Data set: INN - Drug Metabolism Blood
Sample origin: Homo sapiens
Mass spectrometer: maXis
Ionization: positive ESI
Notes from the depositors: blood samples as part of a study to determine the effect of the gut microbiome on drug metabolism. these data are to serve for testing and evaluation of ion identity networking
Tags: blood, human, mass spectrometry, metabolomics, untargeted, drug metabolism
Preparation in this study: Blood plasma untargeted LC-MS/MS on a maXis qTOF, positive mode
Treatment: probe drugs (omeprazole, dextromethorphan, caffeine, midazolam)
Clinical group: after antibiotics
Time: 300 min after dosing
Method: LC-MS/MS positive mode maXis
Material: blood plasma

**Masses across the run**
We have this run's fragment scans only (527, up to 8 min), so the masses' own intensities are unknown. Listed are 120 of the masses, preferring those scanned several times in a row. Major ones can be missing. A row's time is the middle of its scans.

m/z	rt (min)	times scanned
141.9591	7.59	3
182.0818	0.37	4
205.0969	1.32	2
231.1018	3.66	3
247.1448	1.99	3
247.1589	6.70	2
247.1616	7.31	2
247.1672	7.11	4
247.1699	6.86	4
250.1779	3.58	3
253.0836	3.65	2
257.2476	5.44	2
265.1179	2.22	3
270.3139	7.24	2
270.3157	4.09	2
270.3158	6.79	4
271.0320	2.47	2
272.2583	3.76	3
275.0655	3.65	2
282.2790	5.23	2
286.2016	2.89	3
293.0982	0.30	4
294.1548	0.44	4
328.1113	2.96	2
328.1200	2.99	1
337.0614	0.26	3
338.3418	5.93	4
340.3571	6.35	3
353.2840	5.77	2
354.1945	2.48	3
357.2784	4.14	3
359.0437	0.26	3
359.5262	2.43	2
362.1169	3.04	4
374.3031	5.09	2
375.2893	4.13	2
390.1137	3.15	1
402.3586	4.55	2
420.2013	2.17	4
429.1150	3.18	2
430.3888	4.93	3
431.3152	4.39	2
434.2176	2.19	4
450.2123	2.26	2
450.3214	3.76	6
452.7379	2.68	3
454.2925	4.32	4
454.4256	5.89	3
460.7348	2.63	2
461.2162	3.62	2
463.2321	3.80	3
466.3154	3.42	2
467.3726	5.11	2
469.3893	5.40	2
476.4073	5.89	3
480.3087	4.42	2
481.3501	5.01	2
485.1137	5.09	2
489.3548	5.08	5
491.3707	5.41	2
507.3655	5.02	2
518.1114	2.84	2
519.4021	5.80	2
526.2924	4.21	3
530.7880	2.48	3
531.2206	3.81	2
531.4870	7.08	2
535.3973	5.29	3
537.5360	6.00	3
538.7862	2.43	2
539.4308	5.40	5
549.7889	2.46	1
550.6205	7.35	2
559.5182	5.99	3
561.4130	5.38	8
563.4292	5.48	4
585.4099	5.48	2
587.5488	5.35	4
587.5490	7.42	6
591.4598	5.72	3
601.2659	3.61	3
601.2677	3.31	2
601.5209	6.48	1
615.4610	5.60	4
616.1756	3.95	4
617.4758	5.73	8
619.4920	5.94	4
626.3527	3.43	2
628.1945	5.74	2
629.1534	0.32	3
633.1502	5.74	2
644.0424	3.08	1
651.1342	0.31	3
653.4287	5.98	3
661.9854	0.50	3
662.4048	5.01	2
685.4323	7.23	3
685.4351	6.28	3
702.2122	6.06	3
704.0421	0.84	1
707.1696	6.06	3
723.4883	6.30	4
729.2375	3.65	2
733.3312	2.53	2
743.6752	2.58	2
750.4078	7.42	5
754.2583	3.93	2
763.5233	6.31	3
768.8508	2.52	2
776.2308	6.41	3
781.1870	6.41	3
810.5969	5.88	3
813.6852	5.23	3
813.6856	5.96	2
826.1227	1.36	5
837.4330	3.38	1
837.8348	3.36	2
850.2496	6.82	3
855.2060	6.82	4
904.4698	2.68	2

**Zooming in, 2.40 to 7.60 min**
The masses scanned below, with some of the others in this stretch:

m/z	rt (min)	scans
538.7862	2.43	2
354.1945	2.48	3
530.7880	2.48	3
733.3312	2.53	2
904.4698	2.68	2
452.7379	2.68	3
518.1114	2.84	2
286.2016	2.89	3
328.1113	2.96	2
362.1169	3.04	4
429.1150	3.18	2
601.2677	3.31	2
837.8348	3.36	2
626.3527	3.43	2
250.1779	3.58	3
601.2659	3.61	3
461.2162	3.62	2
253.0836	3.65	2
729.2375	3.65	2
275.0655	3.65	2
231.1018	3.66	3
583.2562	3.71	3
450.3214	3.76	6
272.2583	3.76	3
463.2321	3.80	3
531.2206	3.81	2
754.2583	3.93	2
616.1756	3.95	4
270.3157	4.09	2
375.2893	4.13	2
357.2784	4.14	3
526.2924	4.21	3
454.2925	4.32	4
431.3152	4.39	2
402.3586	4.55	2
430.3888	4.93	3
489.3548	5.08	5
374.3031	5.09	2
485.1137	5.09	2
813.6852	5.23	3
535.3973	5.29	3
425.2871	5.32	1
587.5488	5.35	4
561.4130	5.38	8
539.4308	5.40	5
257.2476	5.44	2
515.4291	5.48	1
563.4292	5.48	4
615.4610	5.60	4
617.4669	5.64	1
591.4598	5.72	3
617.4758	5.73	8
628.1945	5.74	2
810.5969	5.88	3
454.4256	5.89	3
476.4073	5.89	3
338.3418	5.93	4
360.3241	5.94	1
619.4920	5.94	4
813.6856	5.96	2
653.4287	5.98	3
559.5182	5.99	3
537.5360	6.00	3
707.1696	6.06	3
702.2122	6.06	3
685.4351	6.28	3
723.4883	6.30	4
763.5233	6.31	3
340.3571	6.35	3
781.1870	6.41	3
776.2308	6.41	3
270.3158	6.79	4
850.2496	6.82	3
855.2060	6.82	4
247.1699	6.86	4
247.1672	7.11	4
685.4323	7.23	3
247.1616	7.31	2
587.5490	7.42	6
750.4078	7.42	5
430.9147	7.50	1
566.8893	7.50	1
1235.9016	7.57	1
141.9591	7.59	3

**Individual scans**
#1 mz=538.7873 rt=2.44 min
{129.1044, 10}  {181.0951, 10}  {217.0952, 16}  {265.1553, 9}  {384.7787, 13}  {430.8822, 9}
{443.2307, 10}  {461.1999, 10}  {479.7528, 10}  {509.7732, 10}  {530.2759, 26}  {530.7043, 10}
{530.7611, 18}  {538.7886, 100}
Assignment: Low-mass fragments fit 129.1044 C6H13N2O+. No formula scored well. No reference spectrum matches.

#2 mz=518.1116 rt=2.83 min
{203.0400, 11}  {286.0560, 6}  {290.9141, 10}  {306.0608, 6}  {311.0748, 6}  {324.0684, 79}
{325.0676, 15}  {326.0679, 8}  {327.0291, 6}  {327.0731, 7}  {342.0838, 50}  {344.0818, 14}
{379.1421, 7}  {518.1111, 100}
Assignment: [M+H]+ of C24H21ClFN3O7; a weak lead is 1-hydroxymidazolam beta-glucuronide, O=C(O)C1OC(OCc2ncc3n2-c2ccc(Cl)cc2C(c2ccccc2F)=NC3)C(O)C(O)C1O or something close to it. Class: Benzodiazepines.
Peak assignments: 518.1111 C24H22ClFN3O7+ (precursor); 306.0608 C14H12NO7+; 286.0560 C15H10ClFN3+; 203.0400 C8H9ClFN2O+

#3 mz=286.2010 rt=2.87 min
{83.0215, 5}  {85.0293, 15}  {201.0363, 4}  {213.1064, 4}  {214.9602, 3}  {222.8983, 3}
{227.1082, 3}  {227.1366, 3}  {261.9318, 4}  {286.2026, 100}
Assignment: Composition C15H28NO4+; not identified further. A better scan would help confirm this.

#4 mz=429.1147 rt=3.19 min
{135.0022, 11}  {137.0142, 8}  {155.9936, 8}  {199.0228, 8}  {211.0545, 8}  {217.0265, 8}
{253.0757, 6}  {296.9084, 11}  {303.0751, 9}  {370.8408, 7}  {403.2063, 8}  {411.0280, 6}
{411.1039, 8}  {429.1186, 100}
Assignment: Best ion formula, uncertain: C20H22NaO9+. A better scan would help confirm this.

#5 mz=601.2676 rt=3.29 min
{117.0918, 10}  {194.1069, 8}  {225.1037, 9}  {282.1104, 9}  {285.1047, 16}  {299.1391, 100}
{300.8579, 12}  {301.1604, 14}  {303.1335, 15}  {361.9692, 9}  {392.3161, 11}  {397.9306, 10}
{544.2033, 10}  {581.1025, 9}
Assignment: Best ion formula, uncertain: C33H37N4O7+. A better scan would help confirm this.
Peak assignments: 544.2033 C30H30N3O7+; 301.1604 C22H21O+; 285.1047 C19H13N2O+; 225.1037 C14H13N2O+; 117.0918 C6H13O2+

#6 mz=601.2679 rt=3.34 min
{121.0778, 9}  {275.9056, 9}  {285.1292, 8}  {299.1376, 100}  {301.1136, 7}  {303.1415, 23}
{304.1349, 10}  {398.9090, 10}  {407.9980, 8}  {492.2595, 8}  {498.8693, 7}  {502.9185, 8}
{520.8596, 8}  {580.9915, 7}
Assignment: Best ion formula, uncertain: C33H37N4O7+. Class: Tetrapyrroles and derivatives. A better scan would help confirm this.
Peak assignments: 304.1349 C20H18NO2+; 301.1136 C11H17N4O6+; 285.1292 C21H17O+; 121.0778 C7H9N2+

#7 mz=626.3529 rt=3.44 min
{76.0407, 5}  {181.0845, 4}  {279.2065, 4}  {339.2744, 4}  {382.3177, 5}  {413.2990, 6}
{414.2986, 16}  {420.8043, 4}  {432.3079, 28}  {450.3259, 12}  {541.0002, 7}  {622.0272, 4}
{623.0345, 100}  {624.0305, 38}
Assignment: Best ion formula, uncertain: C32H52NO11+. Much of the strong signal is not assigned to this ion.

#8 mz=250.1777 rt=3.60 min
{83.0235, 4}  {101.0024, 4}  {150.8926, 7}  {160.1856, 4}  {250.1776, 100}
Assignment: Best ion formula, uncertain: C15H24NO2+. A better scan would help confirm this.

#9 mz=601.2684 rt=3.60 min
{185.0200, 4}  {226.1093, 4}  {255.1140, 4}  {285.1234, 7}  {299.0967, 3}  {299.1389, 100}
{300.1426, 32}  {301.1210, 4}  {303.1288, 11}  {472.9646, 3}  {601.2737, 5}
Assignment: C33H37N4O7+; most likely C33H36N4O7 as [M+H]+. No structure assigned. Class: Tetrapyrroles and derivatives.
Peak assignments: 303.1288 C11H19N4O6+; 285.1234 C16H17N2O3+; 255.1140 C15H15N2O2+; 226.1093 C11H16NO4+

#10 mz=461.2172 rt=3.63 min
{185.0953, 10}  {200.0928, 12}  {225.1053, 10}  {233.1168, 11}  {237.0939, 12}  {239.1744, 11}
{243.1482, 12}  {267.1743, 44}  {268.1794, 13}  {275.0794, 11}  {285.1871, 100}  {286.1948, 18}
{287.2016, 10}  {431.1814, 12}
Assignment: Best ion formula, uncertain: C25H33O8+. A better scan would help confirm this.
Peak assignments: 287.2016 C19H27O2+; 285.1871 C19H25O2+; 275.0794 C11H15O8+; 267.1743 C19H23O+; 237.0939 C16H13O2+; 233.1168 C14H17O3+; 185.0953 C13H13O+

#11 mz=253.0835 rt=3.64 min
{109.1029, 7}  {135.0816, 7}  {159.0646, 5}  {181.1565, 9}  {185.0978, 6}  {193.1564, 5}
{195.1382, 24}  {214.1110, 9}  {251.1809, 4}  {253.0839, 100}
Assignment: Composition C14H14NaO3+; not identified further. This ion alone may not settle the call.

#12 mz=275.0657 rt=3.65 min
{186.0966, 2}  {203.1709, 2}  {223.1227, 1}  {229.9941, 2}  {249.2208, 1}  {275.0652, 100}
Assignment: Best ion formula, uncertain: C16H12NaO3+. May be an in-source fragment.

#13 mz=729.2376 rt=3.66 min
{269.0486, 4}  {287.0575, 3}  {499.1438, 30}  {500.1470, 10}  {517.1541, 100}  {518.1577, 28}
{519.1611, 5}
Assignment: Tentative formulas, best first: C36H41O16+, score 0.29. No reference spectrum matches.

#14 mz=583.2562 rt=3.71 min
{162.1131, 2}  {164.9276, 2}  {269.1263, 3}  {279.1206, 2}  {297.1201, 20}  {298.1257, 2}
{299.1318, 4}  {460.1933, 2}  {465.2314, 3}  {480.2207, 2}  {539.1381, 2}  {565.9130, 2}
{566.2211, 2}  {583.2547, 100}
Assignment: Best ion formula, uncertain: C33H35N4O6+.
Peak assignments: 583.2547 C33H35N4O6+ (precursor); 480.2207 C31H30NO4+; 460.1933 C31H26NO3+; 297.1201 C12H17N4O5+; 162.1131 C7H16NO3+

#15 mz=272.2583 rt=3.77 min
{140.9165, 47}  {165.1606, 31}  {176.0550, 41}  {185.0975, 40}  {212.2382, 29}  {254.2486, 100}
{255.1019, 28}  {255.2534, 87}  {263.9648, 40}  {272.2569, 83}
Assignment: Best ion formula, uncertain: C16H34NO2+.

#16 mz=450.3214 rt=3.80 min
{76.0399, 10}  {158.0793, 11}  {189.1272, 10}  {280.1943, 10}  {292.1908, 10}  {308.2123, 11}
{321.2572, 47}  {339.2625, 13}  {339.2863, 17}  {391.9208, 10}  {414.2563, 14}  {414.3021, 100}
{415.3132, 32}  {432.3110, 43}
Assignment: [M+H]+ of C26H43NO5; best candidate, uncertain: glycodeoxycholic acid, CC(CCC(=O)NCC(=O)O)C1CCC2C3CCC4CC(O)CCC4(C)C3CC(O)C12C. Class: Steroids and steroid derivatives.
Peak assignments: 432.3110 C26H42NO4+; 414.3021 C26H40NO3+; 339.2863 C21H39O3+; 321.2572 C24H33+; 292.1908 C17H26NO3+; 280.1943 C16H26NO3+; 189.1272 C13H17O+; 76.0399 C2H6NO2+
Structure candidates for C26H43NO5 [M+H]+, most likely first: glycodeoxycholic acid, CC(CCC(=O)NCC(=O)O)C1CCC2C3CCC4CC(O)CCC4(C)C3CC(O)C12C 0.56; Glycohyodeoxycholic acid, CC(CCC(=O)NCC(=O)O)C1CCC2C3CC(O)C4CC(O)CCC4(C)C3CCC12C 0.04; other 0.40

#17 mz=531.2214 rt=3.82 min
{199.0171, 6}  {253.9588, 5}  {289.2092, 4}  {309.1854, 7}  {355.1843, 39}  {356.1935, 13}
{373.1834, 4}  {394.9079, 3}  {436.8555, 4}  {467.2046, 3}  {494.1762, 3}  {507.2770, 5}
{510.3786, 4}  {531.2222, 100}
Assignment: Composition C26H36NaO10+; not identified further. A better scan would help confirm this.

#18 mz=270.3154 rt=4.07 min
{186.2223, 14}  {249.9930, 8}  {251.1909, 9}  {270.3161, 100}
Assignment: Composition C18H40N+; not identified further.

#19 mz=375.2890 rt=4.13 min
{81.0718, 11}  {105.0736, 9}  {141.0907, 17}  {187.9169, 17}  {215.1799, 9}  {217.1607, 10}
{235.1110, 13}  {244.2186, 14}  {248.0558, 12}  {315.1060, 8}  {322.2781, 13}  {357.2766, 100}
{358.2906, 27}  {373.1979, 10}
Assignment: Best ion formula, uncertain: C24H39O3+.
Peak assignments: 357.2766 C24H37O2+; 217.1607 C15H21O+; 215.1799 C16H23+; 141.0907 C8H13O2+; 81.0718 C6H9+

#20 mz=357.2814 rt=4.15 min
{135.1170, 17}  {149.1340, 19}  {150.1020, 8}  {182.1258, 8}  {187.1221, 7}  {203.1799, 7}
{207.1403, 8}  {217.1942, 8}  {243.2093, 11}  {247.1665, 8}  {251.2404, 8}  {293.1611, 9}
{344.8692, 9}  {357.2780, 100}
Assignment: Composition C24H37O2+; not identified further. A better scan would help confirm this.
Peak assignments: 357.2780 C24H37O2+ (precursor); 251.2404 C17H31O+; 243.2093 C18H27+; 217.1942 C16H25+; 207.1403 C13H19O2+; 203.1799 C15H23+; 149.1340 C11H17+; 135.1170 C10H15+

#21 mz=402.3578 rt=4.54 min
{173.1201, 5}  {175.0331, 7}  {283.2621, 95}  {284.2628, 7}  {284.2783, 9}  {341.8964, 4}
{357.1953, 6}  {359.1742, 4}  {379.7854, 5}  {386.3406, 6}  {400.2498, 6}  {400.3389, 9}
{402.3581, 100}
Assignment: [M]+ of C23H48NO4; a weak lead is 2-hexadecanoyloxyethyl-bis(2-hydroxyethyl)-methylazanium, CCCCCCCCCCCCCCCC(=O)OCC[N+](C)(CCO)CCO or something close to it. A better scan would help confirm this.
Peak assignments: 402.3581 C23H48NO4+ (precursor); 283.2621 C18H35O2+

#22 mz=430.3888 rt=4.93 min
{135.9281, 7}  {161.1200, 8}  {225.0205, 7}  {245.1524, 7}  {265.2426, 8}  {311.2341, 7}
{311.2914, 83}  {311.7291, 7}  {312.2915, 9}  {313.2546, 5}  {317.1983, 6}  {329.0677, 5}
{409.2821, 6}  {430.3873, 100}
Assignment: Composition C25H52NO4+; not identified further. A better scan would help confirm this.
Peak assignments: 430.3873 C25H52NO4+ (precursor); 312.2915 C19H38NO2+; 311.2914 C20H39O2+

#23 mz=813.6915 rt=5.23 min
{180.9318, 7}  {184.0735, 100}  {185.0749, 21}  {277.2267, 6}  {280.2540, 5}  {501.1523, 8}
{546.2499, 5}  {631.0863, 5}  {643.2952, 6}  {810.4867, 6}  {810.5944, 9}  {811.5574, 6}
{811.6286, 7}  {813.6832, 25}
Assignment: Likely the lipid SM 42:2;O2 (C47H93N2O6P, [M+H]+).
Peak assignments: 813.6832 C47H94N2O6P+ (precursor); 184.0735 C5H15NO4P+

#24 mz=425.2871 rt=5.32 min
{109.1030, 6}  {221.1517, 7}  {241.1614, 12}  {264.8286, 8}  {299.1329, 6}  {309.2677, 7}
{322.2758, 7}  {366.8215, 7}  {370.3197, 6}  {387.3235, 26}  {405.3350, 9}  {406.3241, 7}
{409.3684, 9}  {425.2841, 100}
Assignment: Low-mass fragments fit 109.1030 C8H13+. No formula scored well. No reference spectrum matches.

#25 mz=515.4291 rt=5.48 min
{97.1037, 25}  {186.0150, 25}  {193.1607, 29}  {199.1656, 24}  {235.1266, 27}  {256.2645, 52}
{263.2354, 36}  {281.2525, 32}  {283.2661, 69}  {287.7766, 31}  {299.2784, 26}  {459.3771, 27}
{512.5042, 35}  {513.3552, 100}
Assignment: Composition C30H59O6+; not identified further. A better scan would help confirm this. Much of the strong signal is not assigned to this ion.

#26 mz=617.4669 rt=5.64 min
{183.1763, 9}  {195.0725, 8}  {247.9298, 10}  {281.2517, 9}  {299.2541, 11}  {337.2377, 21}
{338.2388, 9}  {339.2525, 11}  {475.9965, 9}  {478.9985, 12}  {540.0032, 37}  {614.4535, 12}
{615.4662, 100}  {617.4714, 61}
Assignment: Best ion formula, uncertain: C36H64NaO6+. What was isolated is the M+2 isotope of that ion.

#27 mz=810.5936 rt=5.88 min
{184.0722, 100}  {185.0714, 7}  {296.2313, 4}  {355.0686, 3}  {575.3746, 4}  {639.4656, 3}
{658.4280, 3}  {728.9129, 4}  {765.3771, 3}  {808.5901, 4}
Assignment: Tentatively the lipid PC 38:4 (C46H84NO8P, [M+H]+).
Peak assignments: 184.0722 C5H15NO4P+

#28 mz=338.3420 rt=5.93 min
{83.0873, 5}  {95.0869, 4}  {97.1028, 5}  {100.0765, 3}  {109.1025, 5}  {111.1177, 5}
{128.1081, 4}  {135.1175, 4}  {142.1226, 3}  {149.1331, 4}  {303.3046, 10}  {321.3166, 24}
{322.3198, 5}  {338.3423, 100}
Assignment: FA 22:1 amide, C22H43NO, [M+H]+ (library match). (fatty acid amide).
Peak assignments: 338.3423 C22H44NO+ (precursor); 321.3166 C22H41O+; 303.3046 C22H39+; 149.1331 C11H17+; 142.1226 C8H16NO+; 135.1175 C10H15+; 128.1081 C7H14NO+; 111.1177 C8H15+; 109.1025 C8H13+; 100.0765 C5H10NO+; 97.1028 C7H13+; 95.0869 C7H11+; 83.0873 C6H11+

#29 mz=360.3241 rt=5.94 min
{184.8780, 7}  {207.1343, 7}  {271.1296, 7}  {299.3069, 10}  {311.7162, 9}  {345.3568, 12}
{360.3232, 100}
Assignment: Comes out with scan 28, and the two masses fit one molecule, C22H43NO, as [M+H]+ there and [M+Na]+ here. So this ion is probably C22H43NNaO+.

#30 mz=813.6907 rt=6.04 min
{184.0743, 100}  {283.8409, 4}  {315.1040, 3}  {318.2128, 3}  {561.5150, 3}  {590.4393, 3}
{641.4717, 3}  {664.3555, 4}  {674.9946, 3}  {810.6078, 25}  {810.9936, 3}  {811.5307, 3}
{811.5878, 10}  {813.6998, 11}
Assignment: Tentatively the lipid SM 42:2;O2 (C47H93N2O6P, [M+H]+). A better scan would help confirm this.

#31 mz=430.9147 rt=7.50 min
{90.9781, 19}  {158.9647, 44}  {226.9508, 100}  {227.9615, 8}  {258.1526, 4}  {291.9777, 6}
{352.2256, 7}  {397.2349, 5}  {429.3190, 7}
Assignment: Reads as salt cluster ion.

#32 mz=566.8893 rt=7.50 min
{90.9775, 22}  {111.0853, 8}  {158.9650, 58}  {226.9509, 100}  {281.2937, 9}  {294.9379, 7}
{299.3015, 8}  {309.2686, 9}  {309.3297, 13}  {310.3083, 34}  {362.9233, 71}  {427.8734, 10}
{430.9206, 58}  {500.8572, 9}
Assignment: Reads as salt cluster ion.

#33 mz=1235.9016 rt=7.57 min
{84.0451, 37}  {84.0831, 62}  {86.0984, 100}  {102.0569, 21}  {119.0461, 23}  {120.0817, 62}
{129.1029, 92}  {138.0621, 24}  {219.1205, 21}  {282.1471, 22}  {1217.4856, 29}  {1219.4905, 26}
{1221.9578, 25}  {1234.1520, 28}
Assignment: Low-mass fragments fit 102.0569 C4H8NO2+, 86.0984 C5H12N+, 84.0451 C4H6NO+. Often a marker: 86.0984 (leucine or isoleucine immonium), 84.0451 (glutamate or glutamine fragment); isomers are possible. No formula scored well. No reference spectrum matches.

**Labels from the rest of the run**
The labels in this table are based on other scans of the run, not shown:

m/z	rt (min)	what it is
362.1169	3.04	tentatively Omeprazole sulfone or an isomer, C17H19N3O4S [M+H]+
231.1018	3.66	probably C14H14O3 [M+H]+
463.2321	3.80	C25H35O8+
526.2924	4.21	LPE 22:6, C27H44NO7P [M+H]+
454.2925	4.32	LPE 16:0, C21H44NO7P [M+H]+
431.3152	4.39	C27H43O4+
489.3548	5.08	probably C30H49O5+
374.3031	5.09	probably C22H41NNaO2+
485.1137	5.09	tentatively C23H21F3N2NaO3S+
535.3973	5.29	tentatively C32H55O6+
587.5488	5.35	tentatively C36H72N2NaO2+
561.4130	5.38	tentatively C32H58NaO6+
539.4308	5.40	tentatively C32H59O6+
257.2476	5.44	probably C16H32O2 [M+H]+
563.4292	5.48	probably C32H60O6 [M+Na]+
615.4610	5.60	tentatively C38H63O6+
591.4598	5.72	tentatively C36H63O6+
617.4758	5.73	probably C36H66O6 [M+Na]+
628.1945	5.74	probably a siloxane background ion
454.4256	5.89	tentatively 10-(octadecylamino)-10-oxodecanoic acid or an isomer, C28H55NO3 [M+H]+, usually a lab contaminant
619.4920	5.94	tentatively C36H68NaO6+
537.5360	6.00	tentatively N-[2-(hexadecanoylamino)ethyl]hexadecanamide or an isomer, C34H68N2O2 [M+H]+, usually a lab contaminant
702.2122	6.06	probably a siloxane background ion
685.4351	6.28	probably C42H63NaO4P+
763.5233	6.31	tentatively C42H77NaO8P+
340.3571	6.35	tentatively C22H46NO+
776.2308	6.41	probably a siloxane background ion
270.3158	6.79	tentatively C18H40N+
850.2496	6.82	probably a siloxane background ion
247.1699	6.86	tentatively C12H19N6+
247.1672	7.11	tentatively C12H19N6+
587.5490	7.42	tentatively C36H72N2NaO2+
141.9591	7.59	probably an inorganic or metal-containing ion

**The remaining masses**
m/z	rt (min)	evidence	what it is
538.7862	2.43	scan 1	unassigned
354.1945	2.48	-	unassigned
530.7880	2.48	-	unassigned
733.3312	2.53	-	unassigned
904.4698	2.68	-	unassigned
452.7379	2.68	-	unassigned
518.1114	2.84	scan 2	tentatively 1-hydroxymidazolam beta-glucuronide or an isomer, C24H21ClFN3O7 [M+H]+
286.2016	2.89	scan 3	probably C15H28NO4+
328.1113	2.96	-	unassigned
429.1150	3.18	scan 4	tentatively C20H22NaO9+
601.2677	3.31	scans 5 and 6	tentatively C33H37N4O7+
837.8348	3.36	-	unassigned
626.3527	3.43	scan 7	tentatively C32H52NO11+ (the spectrum may be mixed)
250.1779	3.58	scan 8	tentatively C15H24NO2+
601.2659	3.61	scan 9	probably C33H36N4O7 [M+H]+
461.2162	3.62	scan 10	tentatively C25H33O8+
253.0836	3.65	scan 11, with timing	probably [M+Na]+ of the molecule that gives 231.1018 (C14H14O3)
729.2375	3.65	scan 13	unassigned
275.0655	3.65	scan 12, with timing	tentatively C16H12NaO3+, though it may just be [M+2Na-H]+ of the molecule that gives 231.1018 (C14H14O3)
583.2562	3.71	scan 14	tentatively C33H35N4O6+
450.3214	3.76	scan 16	tentatively glycodeoxycholic acid, C26H43NO5 [M+H]+
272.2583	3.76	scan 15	tentatively C16H34NO2+
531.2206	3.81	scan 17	probably C26H36NaO10+
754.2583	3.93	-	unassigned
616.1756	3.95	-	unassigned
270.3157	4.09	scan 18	probably C18H40N+
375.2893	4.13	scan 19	tentatively C24H39O3+
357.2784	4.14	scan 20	probably C24H37O2+
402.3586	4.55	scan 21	tentatively 2-hexadecanoyloxyethyl-bis(2-hydroxyethyl)-methylazanium or an isomer, C23H48NO4 [M]+, usually a lab contaminant
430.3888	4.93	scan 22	probably C25H52NO4+
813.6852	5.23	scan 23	likely SM 42:2;O2, C47H93N2O6P [M+H]+
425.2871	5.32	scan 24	unassigned
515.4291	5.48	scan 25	probably C30H59O6+ (the spectrum may be mixed)
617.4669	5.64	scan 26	perhaps an isotope peak of C36H64NaO6+
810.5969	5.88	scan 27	tentatively PC 38:4, C46H84NO8P [M+H]+
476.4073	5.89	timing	probably [M+Na]+ of the molecule that gives 454.4256 (tentatively 10-(octadecylamino)-10-oxodecanoic acid or an isomer), usually a lab contaminant
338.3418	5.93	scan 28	putatively FA 22:1 amide, C22H43NO [M+H]+, usually a lab contaminant
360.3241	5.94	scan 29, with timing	probably [M+Na]+ of the molecule that gives 338.3418 (putatively FA 22:1 amide), usually a lab contaminant
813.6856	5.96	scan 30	tentatively SM 42:2;O2, C47H93N2O6P [M+H]+
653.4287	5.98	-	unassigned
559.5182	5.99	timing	probably [M+Na]+ of the molecule that gives 537.5360 (tentatively N-[2-(hexadecanoylamino)ethyl]hexadecanamide or an isomer), usually a lab contaminant
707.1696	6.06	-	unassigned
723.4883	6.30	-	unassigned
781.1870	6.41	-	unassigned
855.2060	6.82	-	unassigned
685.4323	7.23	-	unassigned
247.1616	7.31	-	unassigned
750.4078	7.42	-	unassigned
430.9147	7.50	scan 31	probably a salt cluster ion
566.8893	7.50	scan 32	probably a salt cluster ion
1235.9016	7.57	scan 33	unassigned

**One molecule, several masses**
- At 3.66 min, 2 masses probably come from one molecule, C14H14O3: 231.1018 [M+H]+ and 253.0836 [M+Na]+.
- At 5.89 min, 2 masses probably come from one molecule, tentatively 10-(octadecylamino)-10-oxodecanoic acid or an isomer (C28H55NO3), usually a lab contaminant: 454.4256 [M+H]+ and 476.4073 [M+Na]+.
- At 5.93 min, 2 masses probably come from one molecule, putatively FA 22:1 amide (C22H43NO), usually a lab contaminant: 338.3418 [M+H]+ and 360.3241 [M+Na]+.
- At 6.00 min, 2 masses probably come from one molecule, tentatively N-[2-(hexadecanoylamino)ethyl]hexadecanamide or an isomer (C34H68N2O2), usually a lab contaminant: 537.5360 [M+H]+ and 559.5182 [M+Na]+.